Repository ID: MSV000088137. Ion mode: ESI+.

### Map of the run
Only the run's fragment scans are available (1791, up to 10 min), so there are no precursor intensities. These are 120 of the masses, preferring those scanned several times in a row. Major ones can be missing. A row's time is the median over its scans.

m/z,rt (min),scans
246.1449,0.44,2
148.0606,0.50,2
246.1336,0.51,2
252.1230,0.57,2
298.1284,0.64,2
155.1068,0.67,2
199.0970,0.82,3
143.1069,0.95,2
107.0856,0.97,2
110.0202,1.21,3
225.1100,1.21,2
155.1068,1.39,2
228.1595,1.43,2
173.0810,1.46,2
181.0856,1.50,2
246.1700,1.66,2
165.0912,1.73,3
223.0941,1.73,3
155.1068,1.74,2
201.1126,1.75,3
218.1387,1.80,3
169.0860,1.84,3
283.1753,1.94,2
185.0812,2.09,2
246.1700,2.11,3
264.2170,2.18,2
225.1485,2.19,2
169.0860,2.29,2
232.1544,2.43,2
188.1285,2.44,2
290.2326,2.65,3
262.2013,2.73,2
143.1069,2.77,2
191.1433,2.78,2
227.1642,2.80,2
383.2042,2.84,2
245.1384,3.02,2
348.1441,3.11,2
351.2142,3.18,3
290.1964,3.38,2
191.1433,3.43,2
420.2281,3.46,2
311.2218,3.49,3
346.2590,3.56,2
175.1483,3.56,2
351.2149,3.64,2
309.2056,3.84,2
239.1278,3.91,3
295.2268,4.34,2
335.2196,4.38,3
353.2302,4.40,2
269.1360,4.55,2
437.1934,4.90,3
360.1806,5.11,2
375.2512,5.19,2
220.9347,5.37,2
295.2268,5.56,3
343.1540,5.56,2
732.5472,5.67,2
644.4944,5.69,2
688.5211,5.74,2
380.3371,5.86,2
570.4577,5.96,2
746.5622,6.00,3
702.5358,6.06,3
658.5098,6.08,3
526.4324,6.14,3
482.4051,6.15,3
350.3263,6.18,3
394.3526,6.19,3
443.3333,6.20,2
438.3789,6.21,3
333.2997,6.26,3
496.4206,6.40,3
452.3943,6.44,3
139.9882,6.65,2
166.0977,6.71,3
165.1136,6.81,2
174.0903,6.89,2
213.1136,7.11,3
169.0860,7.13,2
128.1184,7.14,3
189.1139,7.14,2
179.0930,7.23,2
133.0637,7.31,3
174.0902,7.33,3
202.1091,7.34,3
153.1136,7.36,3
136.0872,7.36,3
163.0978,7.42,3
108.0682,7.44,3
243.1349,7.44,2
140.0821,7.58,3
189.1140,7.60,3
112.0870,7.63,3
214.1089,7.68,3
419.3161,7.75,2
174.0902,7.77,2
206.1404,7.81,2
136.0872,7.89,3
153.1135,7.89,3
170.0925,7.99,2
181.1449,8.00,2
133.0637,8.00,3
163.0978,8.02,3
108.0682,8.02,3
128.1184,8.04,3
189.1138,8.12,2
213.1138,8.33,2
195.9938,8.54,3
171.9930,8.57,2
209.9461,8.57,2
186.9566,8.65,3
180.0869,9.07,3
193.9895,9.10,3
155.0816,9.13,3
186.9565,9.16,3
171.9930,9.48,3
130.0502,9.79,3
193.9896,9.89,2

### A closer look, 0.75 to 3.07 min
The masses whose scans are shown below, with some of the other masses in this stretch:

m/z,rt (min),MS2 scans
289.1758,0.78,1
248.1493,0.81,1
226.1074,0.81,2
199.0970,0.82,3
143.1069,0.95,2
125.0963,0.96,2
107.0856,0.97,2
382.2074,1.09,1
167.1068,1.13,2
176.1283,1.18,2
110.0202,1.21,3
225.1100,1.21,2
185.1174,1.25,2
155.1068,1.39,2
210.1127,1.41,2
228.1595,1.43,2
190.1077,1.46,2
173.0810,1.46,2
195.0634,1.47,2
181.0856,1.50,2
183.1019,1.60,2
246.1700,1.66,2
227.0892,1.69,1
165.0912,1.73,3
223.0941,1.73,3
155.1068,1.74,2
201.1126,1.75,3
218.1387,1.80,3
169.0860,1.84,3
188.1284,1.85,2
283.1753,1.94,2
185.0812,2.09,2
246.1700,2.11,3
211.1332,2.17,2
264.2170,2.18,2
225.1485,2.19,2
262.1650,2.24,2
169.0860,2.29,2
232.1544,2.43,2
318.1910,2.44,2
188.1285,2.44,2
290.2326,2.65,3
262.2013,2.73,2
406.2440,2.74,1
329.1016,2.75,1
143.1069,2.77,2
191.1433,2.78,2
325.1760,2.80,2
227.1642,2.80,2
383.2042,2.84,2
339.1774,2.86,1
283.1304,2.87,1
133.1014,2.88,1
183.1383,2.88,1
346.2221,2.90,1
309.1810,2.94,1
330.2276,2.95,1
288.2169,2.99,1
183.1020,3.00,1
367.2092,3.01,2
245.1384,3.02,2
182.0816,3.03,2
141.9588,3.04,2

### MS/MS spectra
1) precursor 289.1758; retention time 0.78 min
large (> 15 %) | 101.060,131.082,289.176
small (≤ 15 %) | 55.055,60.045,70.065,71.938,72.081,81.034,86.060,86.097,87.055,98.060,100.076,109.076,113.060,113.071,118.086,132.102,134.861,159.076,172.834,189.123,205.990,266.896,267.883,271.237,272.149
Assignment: Ion formula C13H25N2O5+; adduct and structure open.
Peak formulas, by exact mass:
  55.055 = C4H7+
  60.045 = C2H6NO+
  70.065 = C4H8N+
  72.081 = C4H10N+
  81.034 = C5H5O+
  86.060 = C4H8NO+
  86.097 = C5H12N+
  87.055 = C3H7N2O+
  98.060 = C5H8NO+
  100.076 = C5H10NO+
  101.060 = C5H9O2+
  109.076 = C6H9N2+
  113.060 = C6H9O2+
  113.071 = C5H9N2O+
  118.086 = C5H12NO2+
  131.082 = C5H11N2O2+
  132.102 = C6H14NO2+
  159.076 = C6H11N2O3+
  189.123 = C8H17N2O3+
  272.149 = C13H22NO5+ loss of NH3
  289.176 = precursor

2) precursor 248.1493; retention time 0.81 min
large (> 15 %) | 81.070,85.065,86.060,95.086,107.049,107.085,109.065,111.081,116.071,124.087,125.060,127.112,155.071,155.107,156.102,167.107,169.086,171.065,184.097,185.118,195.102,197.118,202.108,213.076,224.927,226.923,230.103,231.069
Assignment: Ion formula C11H22NO5+; adduct and structure open.
Peak formulas, by exact mass:
  81.070 = C6H9+
  85.065 = C5H9O+
  95.086 = C7H11+
  107.049 = C7H7O+
  107.085 = C8H11+
  109.065 = C7H9O+
  111.081 = C7H11O+
  125.060 = C7H9O2+
  127.112 = C8H15O+
  155.071 = C8H11O3+
  155.107 = C9H15O2+ loss of C2H7NO3
  156.102 = C8H14NO2+ loss of C3H8O3
  167.107 = C10H15O2+
  169.086 = C9H13O3+
  171.065 = C8H11O4+
  184.097 = C9H14NO3+
  185.118 = C10H17O3+ loss of CH5NO2
  195.102 = C11H15O3+ loss of 2 H2O + NH3
  202.108 = C9H16NO4+ loss of C2H6O

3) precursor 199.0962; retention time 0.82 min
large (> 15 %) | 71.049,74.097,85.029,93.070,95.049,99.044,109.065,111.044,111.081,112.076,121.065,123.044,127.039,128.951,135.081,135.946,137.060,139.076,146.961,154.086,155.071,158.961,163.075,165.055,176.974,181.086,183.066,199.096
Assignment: Formula only (level 4): ion C10H15O4+; adduct uncertain.
Peak formulas, by exact mass:
  71.049 = C4H7O+
  85.029 = C4H5O2+
  93.070 = C7H9+
  95.049 = C6H7O+
  99.044 = C5H7O2+
  109.065 = C7H9O+ loss of C3H6O3
  111.044 = C6H7O2+ loss of C4H8O2
  111.081 = C7H11O+ loss of C3H4O3
  121.065 = C8H9O+ loss of C2H6O3
  123.044 = C7H7O2+ loss of C3H8O2
  127.039 = C6H7O3+ loss of C4H8O
  135.081 = C9H11O+ loss of CH2O2 + H2O
  137.060 = C8H9O2+ loss of C2H6O2
  139.076 = C8H11O2+ loss of C2H4O2
  155.071 = C8H11O3+ loss of C2H4O
  163.075 = C10H11O2+ loss of 2 H2O
  165.055 = C9H9O3+
  181.086 = C10H13O3+ loss of H2O
  183.066 = C9H11O4+ loss of CH4
  199.096 = precursor

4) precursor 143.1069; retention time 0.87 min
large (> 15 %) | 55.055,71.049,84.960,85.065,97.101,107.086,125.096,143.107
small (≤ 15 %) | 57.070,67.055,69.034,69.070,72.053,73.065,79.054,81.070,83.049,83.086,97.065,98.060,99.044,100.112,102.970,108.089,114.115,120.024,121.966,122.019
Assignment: Ion formula C8H15O2+; adduct and structure open.
Peak formulas, by exact mass:
  55.055 = C4H7+ loss of C4H8O2
  57.070 = C4H9+ loss of C4H6O2
  67.055 = C5H7+ loss of C3H8O2
  69.034 = C4H5O+ loss of C4H10O
  69.070 = C5H9+ loss of C3H6O2
  71.049 = C4H7O+ loss of C4H8O
  73.065 = C4H9O+ loss of C4H6O
  79.054 = C6H7+
  81.070 = C6H9+ loss of C2H6O2
  83.049 = C5H7O+ loss of C3H8O
  83.086 = C6H11+ loss of C2H4O2
  85.065 = C5H9O+ loss of C3H6O
  97.065 = C6H9O+ loss of C2H6O
  97.101 = C7H13+ loss of CH2O2
  99.044 = C5H7O2+ loss of C3H8
  107.086 = C8H11+ loss of 2 H2O
  125.096 = C8H13O+ loss of H2O
  143.107 = precursor

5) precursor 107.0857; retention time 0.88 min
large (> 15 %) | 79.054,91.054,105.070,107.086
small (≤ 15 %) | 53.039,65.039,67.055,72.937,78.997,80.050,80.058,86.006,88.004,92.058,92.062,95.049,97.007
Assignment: Ion formula C8H11+; adduct and structure open.
Possible structures for C8H12O [M+H-H2O]+ (probability):
  0.07 2,5-dimethylcyclohexa-2,4-dien-1-ol, CC1=CC=C(C)C(O)C1
  0.06 1,5-dimethylcyclohexa-2,4-dien-1-ol, CC1=CC=CC(C)(O)C1
  0.05 1,4-dimethylcyclohexa-2,4-dien-1-ol, CC1=CCC(C)(O)C=C1
  0.82 none of these
Peak formulas, by exact mass:
  65.039 = C5H5+ loss of C3H6
  67.055 = C5H7+ loss of C3H4
  79.054 = C6H7+ loss of C2H4
  91.054 = C7H7+ loss of CH4
  107.086 = precursor

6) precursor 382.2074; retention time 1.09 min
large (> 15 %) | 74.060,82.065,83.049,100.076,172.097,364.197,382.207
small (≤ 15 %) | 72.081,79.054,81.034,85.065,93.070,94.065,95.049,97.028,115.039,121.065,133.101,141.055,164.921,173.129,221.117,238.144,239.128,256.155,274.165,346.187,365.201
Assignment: Ion formula probably C16H32NO9+.
Peak formulas, by exact mass:
  72.081 = C4H10N+
  74.060 = C3H8NO+
  79.054 = C6H7+
  81.034 = C5H5O+
  82.065 = C5H8N+
  83.049 = C5H7O+
  85.065 = C5H9O+
  93.070 = C7H9+
  94.065 = C6H8N+
  95.049 = C6H7O+
  97.028 = C5H5O2+
  100.076 = C5H10NO+
  115.039 = C5H7O3+
  121.065 = C8H9O+
  133.101 = C10H13+
  141.055 = C7H9O3+
  172.097 = C8H14NO3+
  221.117 = C13H17O3+
  238.144 = C13H20NO3+
  239.128 = C13H19O4+
  256.155 = C13H22NO4+
  274.165 = C13H24NO5+
  346.187 = C16H28NO7+ loss of 2 H2O
  364.197 = C16H30NO8+ loss of H2O
  382.207 = precursor

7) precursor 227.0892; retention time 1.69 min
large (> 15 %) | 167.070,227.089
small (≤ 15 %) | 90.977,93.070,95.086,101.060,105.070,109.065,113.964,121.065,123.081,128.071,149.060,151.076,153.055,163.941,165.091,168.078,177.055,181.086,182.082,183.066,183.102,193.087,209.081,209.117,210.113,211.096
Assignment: Likely formula C9H16O5 ([M+Na]+, ion C9H16NaO5+). This ion alone may not settle the call.
Peak formulas, by exact mass:
  123.081 = C8H11O+
  149.060 = C9H9O2+
  167.070 = C9H11O3+
  227.089 = precursor

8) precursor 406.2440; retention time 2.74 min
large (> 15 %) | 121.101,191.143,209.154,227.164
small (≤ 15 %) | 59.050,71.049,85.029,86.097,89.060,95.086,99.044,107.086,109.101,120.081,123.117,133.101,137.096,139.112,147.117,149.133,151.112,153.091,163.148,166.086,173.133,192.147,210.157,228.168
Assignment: Likely formula C19H32O8 ([M+NH4]+, ion C19H36NO8+).
Peak formulas, by exact mass:
  85.029 = C4H5O2+
  99.044 = C5H7O2+
  107.086 = C8H11+
  109.101 = C8H13+
  121.101 = C9H13+
  123.117 = C9H15+
  133.101 = C10H13+
  137.096 = C9H13O+
  139.112 = C9H15O+
  147.117 = C11H15+
  149.133 = C11H17+
  163.148 = C12H19+
  173.133 = C13H17+
  191.143 = C13H19O+
  209.154 = C13H21O2+
  227.164 = C13H23O3+

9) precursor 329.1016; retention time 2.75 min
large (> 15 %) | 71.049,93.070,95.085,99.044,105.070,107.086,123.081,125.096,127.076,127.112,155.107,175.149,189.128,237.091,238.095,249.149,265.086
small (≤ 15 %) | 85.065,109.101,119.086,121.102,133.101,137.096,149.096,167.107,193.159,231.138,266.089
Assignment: Losses from the precursor: CH2O2 + H2O to 265.086. By mass alone: 155.107 C9H15O2+, 149.096 C10H13O+, 137.096 C9H13O+, 133.101 C10H13+, 127.112 C8H15O+, 127.076 C7H11O2+, 125.096 C8H13O+, 123.081 C8H11O+, 121.102 C9H13+, 119.086 C9H11+, 109.101 C8H13+, 107.086 C8H11+, 105.070 C8H9+, 99.044 C5H7O2+, 95.085 C7H11+, 93.070 C7H9+, 85.065 C5H9O+, 71.049 C4H7O+.

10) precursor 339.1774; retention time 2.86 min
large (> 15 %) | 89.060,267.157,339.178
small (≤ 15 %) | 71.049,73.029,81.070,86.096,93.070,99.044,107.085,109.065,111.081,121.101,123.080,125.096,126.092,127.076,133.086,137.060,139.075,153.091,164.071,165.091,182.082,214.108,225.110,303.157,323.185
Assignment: Losses from the precursor: 2 H2O to 303.157. By mass alone: 153.091 C9H13O2+, 137.060 C8H9O2+, 133.086 C6H13O3+, 127.076 C7H11O2+, 126.092 C7H12NO+, 125.096 C8H13O+, 123.080 C8H11O+, 121.101 C9H13+, 111.081 C7H11O+, 109.065 C7H9O+, 107.085 C8H11+, 99.044 C5H7O2+, 93.070 C7H9+, 89.060 C4H9O2+, 86.096 C5H12N+, 81.070 C6H9+, 73.029 C3H5O2+, 71.049 C4H7O+. Often a marker: 133.086 (polyethylene glycol unit), 89.060 (polyethylene glycol unit), 86.096 (leucine or isoleucine immonium); isomers are possible.

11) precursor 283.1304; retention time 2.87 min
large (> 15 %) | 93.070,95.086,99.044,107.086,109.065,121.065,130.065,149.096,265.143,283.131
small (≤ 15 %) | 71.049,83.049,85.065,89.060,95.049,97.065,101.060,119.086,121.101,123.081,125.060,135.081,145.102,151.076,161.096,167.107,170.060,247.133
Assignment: By mass alone: 149.096 C10H13O+, 145.102 C11H13+, 135.081 C9H11O+, 130.065 C9H8N+, 125.060 C7H9O2+, 123.081 C8H11O+, 121.101 C9H13+, 121.065 C8H9O+, 119.086 C9H11+, 109.065 C7H9O+, 107.086 C8H11+, 101.060 C5H9O2+, 99.044 C5H7O2+, 97.065 C6H9O+, 95.086 C7H11+, 95.049 C6H7O+, 93.070 C7H9+, 89.060 C4H9O2+, 85.065 C5H9O+, 83.049 C5H7O+, 71.049 C4H7O+. Often a marker: 130.065 (indole methylene); isomers are possible.

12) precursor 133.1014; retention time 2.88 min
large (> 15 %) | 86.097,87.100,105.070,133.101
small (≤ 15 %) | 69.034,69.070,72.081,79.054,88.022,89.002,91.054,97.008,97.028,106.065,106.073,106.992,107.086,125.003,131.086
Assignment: Losses from the precursor: C2H4 to 105.070. By mass alone: 107.086 C8H11+, 105.070 C8H9+, 91.054 C7H7+.

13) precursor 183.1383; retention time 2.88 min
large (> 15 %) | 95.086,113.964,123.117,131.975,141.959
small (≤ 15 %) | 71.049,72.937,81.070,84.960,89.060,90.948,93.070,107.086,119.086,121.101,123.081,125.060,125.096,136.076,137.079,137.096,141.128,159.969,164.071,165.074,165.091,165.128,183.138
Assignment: Likely formula C11H18O2 ([M+H]+, ion C11H19O2+). Some main peaks are unassigned, so the spectrum may be mixed.

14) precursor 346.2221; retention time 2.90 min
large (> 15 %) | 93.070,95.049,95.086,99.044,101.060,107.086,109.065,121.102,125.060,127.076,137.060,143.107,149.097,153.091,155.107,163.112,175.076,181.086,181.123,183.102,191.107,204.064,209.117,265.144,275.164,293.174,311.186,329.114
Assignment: Likely formula C17H28O6 ([M+NH4]+, ion C17H32NO6+). This scan alone may not settle the call.
Peak formulas, by exact mass:
  93.070 = C7H9+
  95.049 = C6H7O+
  95.086 = C7H11+
  99.044 = C5H7O2+
  101.060 = C5H9O2+
  107.086 = C8H11+
  109.065 = C7H9O+
  121.102 = C9H13+
  125.060 = C7H9O2+
  127.076 = C7H11O2+
  137.060 = C8H9O2+
  143.107 = C8H15O2+
  149.097 = C10H13O+
  153.091 = C9H13O2+
  155.107 = C9H15O2+
  163.112 = C11H15O+
  175.076 = C11H11O2+
  181.086 = C10H13O3+
  181.123 = C11H17O2+
  183.102 = C10H15O3+
  265.144 = C15H21O4+
  275.164 = C17H23O3+
  293.174 = C17H25O4+ loss of 2 H2O + NH3
  311.186 = C17H27O5+ loss of H2O + NH3

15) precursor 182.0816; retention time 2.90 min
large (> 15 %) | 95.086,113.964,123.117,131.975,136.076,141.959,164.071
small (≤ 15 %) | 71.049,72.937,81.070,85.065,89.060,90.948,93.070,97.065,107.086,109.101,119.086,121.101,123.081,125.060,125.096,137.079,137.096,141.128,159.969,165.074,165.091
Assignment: Likely formula C9H11NO3 ([M+H]+, ion C9H12NO3+).
Peak formulas, by exact mass:
  71.049 = C4H7O+
  81.070 = C6H9+
  89.060 = C4H9O2+ loss of C5H3NO
  93.070 = C7H9+ loss of C2H3NO3
  95.086 = C7H11+ loss of C2HNO3
  97.065 = C6H9O+ loss of C3H3NO2
  107.086 = C8H11+ loss of CHNO3
  123.081 = C8H11O+ loss of CHNO2
  125.060 = C7H9O2+ loss of C2H3NO
  136.076 = C8H10NO+ loss of CH2O2
  164.071 = C9H10NO2+ loss of H2O

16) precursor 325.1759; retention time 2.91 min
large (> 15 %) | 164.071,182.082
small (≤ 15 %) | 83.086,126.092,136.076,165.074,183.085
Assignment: Ion formula probably C16H25N2O5+. This ion alone may not settle the call.
Peak formulas, by exact mass:
  126.092 = C7H12NO+
  136.076 = C8H10NO+
  164.071 = C9H10NO2+
  182.082 = C9H12NO3+

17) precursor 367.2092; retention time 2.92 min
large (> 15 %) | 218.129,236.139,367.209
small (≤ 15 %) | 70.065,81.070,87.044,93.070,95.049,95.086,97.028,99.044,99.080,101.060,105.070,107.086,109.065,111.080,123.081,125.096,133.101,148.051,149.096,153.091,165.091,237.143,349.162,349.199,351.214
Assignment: Tentatively delta14-9-PhytoF, CCC(O)C=CC(O)C1CC(O)C(CCCCCCCC(=O)O)O1 or a related isomer (C18H32O6, [M+Na]+).
Possible structures for C18H32O6 [M+Na]+ (probability):
  0.13 delta14-9-PhytoF, CCC(O)C=CC(O)C1CC(O)C(CCCCCCCC(=O)O)O1
  0.06 delta10-13-PhytoF, CCC1OC(C(O)C=CC(O)CCCCCCCC(=O)O)CC1O
  0.06 delta14-10-PhytoF, CCC(O)C=CC1OC(C(O)CCCCCCCC(=O)O)CC1O
  0.06 FA 18:2+4O, CCC(O)C1CC(O)C(C=CC(O)CCCCCCCC(=O)O)O1
  0.05 CCC(O)C1CC(O)C(CC=CCC(O)CCCCCC(=O)O)O1
  0.64 none of these
Peak formulas, by exact mass:
  81.070 = C6H9+
  87.044 = C4H7O2+
  93.070 = C7H9+
  95.049 = C6H7O+
  97.028 = C5H5O2+
  99.044 = C5H7O2+
  99.080 = C6H11O+
  101.060 = C5H9O2+
  105.070 = C8H9+
  107.086 = C8H11+
  109.065 = C7H9O+
  123.081 = C8H11O+
  125.096 = C8H13O+
  149.096 = C10H13O+
  153.091 = C9H13O2+
  165.091 = C10H13O2+
  349.199 = C18H30NaO5+ loss of H2O
  367.209 = precursor

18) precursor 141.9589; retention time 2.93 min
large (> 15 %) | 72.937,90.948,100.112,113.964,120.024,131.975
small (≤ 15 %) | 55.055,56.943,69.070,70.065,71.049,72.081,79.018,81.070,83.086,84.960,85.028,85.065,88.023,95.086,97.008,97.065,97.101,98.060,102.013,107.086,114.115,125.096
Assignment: Reads as inorganic or metal-containing ion.

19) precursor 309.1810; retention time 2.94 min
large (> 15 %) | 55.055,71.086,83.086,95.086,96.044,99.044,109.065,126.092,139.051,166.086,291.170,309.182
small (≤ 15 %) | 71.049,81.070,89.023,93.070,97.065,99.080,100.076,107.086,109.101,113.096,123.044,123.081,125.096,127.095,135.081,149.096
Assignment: Likely formula C16H24N2O4 ([M+H]+, ion C16H25N2O4+). This scan alone may not settle the call.
Peak formulas, by exact mass:
  55.055 = C4H7+
  71.049 = C4H7O+
  71.086 = C5H11+
  81.070 = C6H9+
  83.086 = C6H11+
  89.023 = C3H5O3+
  93.070 = C7H9+
  95.086 = C7H11+
  96.044 = C5H6NO+
  97.065 = C6H9O+
  99.044 = C5H7O2+
  99.080 = C6H11O+
  100.076 = C5H10NO+
  107.086 = C8H11+
  109.065 = C7H9O+
  109.101 = C8H13+
  113.096 = C7H13O+
  123.044 = C7H7O2+
  123.081 = C8H11O+
  125.096 = C8H13O+
  126.092 = C7H12NO+
  135.081 = C9H11O+
  139.051 = C6H7N2O2+
  149.096 = C10H13O+
  166.086 = C9H12NO2+
  291.170 = C16H23N2O3+ loss of H2O
  309.182 = precursor

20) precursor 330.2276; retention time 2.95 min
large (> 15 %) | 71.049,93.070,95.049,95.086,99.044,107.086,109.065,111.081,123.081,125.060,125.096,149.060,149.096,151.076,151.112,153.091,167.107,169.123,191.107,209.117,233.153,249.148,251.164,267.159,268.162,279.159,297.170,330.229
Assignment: Ion formula probably C17H32NO5+.
Peak formulas, by exact mass:
  71.049 = C4H7O+
  93.070 = C7H9+
  95.049 = C6H7O+
  95.086 = C7H11+
  99.044 = C5H7O2+
  107.086 = C8H11+
  109.065 = C7H9O+
  111.081 = C7H11O+
  123.081 = C8H11O+
  125.060 = C7H9O2+
  125.096 = C8H13O+
  149.060 = C9H9O2+
  149.096 = C10H13O+
  151.076 = C9H11O2+
  151.112 = C10H15O+
  153.091 = C9H13O2+
  167.107 = C10H15O2+
  169.123 = C10H17O2+
  233.153 = C15H21O2+
  249.148 = C15H21O3+
  251.164 = C15H23O3+
  267.159 = C15H23O4+
  330.229 = precursor

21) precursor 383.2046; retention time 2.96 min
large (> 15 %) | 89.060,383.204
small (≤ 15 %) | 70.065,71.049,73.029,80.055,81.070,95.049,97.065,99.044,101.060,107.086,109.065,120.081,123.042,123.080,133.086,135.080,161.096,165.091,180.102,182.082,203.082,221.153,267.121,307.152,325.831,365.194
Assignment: Losses from the precursor: H2O to 365.194. By mass alone: 165.091 C10H13O2+, 135.080 C9H11O+, 133.086 C6H13O3+, 123.080 C8H11O+, 120.081 C8H10N+, 109.065 C7H9O+, 107.086 C8H11+, 101.060 C5H9O2+, 99.044 C5H7O2+, 97.065 C6H9O+, 95.049 C6H7O+, 89.060 C4H9O2+, 81.070 C6H9+, 73.029 C3H5O2+, 71.049 C4H7O+, 70.065 C4H8N+. Often a marker: 133.086 (polyethylene glycol unit), 120.081 (phenylalanine immonium), 89.060 (polyethylene glycol unit); isomers are possible.

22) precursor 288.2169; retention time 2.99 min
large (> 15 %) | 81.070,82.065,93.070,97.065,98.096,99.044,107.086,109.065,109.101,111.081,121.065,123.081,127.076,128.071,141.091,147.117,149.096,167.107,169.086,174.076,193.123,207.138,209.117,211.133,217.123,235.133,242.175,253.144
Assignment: Ion formula probably C15H30NO4+.
Peak formulas, by exact mass:
  81.070 = C6H9+
  93.070 = C7H9+
  97.065 = C6H9O+
  99.044 = C5H7O2+
  107.086 = C8H11+
  109.065 = C7H9O+
  109.101 = C8H13+
  111.081 = C7H11O+
  121.065 = C8H9O+
  123.081 = C8H11O+
  127.076 = C7H11O2+
  141.091 = C8H13O2+
  147.117 = C11H15+
  149.096 = C10H13O+
  174.076 = C7H12NO4+
  193.123 = C12H17O2+
  207.138 = C13H19O2+
  211.133 = C12H19O3+
  242.175 = C13H24NO3+ loss of C2H6O

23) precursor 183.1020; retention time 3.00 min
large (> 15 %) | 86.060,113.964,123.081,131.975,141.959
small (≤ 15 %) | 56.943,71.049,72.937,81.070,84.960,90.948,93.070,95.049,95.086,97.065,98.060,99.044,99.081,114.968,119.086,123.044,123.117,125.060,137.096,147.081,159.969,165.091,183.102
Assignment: Reads as inorganic or metal-containing ion.

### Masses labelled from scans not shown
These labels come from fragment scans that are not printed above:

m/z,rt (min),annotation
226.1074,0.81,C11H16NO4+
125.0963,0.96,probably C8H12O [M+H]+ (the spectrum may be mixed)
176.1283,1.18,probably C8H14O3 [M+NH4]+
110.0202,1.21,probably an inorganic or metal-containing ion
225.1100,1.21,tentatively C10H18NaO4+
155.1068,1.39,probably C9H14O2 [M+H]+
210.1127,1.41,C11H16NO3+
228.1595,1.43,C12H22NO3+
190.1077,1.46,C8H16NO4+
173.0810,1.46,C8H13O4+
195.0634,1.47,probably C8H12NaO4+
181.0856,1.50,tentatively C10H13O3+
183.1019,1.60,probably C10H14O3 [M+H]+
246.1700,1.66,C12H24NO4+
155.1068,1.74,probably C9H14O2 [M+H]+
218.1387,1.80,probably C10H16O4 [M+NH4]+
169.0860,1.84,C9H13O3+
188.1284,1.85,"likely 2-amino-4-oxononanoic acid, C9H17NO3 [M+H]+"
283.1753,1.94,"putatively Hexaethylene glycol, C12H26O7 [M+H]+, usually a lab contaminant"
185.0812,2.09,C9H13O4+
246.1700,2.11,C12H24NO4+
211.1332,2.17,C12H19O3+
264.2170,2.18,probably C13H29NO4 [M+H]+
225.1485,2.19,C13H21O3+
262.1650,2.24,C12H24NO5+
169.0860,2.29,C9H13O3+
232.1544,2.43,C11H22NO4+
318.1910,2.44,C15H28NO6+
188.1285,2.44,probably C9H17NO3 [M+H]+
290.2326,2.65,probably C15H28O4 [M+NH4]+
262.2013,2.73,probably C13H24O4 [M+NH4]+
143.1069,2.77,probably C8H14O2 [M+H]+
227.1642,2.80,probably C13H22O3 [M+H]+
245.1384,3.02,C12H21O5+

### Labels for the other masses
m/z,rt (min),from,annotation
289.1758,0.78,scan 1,C13H25N2O5+
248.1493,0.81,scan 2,C11H22NO5+
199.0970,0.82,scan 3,C10H15O4+
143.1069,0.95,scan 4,C8H15O2+
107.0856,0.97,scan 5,C8H11+
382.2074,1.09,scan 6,tentatively C16H32NO9+
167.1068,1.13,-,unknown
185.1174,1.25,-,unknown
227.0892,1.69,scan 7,probably C9H16O5 [M+Na]+
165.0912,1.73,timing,probably [M+H-2H2O]+ of the molecule that gives 218.1387 (C10H16O4)
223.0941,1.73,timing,probably [M+Na]+ of the molecule that gives 218.1387 (C10H16O4)
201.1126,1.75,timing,probably [M+H]+ of the molecule that gives 218.1387 (C10H16O4)
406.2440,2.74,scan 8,probably C19H32O8 [M+NH4]+
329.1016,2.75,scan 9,unknown
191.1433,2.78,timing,probably [M+H-2H2O]+ of the molecule that gives 227.1642 (C13H22O3)
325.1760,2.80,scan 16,tentatively C16H25N2O5+
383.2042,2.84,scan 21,unknown
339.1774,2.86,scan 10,unknown
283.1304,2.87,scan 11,unknown
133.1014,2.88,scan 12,unknown
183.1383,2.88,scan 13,probably C11H18O2 [M+H]+ (the spectrum may be mixed)
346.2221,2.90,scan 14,probably C17H28O6 [M+NH4]+
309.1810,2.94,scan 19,probably C16H24N2O4 [M+H]+
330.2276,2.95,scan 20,tentatively C17H32NO5+
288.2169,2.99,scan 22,tentatively C15H30NO4+
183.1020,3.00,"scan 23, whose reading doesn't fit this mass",unknown
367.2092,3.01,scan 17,"tentatively delta14-9-PhytoF or an isomer, C18H32O6 [M+Na]+"
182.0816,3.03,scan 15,probably C9H11NO3 [M+H]+
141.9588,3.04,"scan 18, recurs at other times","probably an inorganic or metal-containing ion (perhaps background, or a peak's tail)"

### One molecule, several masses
- At 1.80 min, 4 masses probably come from one molecule, C10H16O4: 218.1387 [M+NH4]+, 201.1126 [M+H]+, 223.0941 [M+Na]+ and 165.0912 [M+H-2H2O]+.
- At 2.80 min, 2 masses probably come from one molecule, C13H22O3: 227.1642 [M+H]+ and 191.1433 [M+H-2H2O]+.